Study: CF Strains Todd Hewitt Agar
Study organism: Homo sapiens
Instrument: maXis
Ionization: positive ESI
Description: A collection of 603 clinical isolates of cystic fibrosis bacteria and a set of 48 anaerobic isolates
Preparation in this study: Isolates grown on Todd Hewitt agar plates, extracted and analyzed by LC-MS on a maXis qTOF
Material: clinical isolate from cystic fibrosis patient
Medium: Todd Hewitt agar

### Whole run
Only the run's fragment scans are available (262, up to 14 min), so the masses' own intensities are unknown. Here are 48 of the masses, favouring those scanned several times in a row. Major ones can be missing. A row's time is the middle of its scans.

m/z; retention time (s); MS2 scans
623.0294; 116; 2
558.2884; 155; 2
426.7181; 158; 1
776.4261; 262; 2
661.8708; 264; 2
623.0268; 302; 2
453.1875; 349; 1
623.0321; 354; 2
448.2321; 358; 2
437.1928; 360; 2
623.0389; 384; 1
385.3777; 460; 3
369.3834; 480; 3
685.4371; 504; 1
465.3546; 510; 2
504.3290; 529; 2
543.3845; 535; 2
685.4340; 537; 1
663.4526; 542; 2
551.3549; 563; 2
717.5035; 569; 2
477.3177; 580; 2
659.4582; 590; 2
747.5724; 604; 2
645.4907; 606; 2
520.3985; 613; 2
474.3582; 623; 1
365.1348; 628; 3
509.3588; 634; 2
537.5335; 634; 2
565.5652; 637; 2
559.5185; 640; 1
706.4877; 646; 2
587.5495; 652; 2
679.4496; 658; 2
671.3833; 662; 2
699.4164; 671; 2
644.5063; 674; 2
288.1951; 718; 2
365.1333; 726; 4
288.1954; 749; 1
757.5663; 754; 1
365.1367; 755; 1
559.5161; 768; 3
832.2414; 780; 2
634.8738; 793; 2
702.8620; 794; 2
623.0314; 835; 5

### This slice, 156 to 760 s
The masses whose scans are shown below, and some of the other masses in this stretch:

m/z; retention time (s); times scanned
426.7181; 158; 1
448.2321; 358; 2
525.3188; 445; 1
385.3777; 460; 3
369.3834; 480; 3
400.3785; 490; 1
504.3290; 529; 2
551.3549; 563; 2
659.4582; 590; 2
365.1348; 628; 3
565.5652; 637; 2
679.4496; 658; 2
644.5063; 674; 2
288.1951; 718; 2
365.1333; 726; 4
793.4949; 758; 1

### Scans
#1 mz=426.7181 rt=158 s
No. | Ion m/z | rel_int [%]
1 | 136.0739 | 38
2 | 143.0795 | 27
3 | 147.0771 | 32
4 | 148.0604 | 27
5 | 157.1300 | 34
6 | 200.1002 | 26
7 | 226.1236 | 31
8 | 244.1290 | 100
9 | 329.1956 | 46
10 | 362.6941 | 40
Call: Not annotated.

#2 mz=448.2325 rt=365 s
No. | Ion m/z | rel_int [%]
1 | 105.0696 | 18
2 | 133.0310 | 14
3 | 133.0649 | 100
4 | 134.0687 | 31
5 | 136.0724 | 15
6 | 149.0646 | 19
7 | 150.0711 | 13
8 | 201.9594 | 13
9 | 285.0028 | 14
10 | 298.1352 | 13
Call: Tentative composition C24H34NO7+. Some main peaks are unassigned, so the spectrum may be mixed.

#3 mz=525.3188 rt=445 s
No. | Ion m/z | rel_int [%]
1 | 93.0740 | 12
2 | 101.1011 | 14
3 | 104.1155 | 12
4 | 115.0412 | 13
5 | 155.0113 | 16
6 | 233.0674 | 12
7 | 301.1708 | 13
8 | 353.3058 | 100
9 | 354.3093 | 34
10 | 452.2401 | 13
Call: Tentative composition C25H50O9P+. (p = 0.64).
Peaks:
  353.3058 = C22H41O3+

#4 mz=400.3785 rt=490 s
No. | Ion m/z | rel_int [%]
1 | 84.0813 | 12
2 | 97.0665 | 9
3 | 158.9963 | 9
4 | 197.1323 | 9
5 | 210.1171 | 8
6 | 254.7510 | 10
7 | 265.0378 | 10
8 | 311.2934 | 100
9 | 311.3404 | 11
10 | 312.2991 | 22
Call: Tentative composition C24H50NO3+. (p = 0.85).
Peaks:
  84.0813 = C5H10N+
  311.2934 = C20H39O2+ (C4H11NO lost)

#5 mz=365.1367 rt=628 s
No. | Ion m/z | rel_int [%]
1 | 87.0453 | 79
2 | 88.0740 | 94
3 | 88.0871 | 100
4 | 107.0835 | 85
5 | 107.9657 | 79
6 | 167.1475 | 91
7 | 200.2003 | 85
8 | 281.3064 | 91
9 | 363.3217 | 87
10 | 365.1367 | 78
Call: Tentative composition C20H22NaO5+. This spectrum alone may not be enough to confirm it. Some main peaks are unassigned, so the spectrum may be mixed.

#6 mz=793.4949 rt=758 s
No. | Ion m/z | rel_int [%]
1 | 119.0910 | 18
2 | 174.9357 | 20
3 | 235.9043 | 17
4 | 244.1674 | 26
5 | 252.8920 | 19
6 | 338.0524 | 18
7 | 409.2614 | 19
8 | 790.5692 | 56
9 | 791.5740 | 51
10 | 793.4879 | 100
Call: Not annotated.

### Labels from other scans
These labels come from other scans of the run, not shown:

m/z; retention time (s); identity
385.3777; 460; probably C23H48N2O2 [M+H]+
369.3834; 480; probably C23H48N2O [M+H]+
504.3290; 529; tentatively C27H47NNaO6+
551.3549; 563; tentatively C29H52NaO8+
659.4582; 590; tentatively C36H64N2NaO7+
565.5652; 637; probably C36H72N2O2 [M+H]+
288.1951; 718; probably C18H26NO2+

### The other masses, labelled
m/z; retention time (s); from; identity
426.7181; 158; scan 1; unlabelled
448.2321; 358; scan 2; tentatively C24H34NO7+ (the spectrum may be mixed)
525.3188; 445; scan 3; tentatively C25H50O9P+
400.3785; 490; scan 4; tentatively C24H50NO3+
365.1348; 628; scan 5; tentatively C20H22NaO5+ (the spectrum may be mixed)
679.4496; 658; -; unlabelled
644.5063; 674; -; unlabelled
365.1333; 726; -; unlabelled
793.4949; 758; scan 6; unlabelled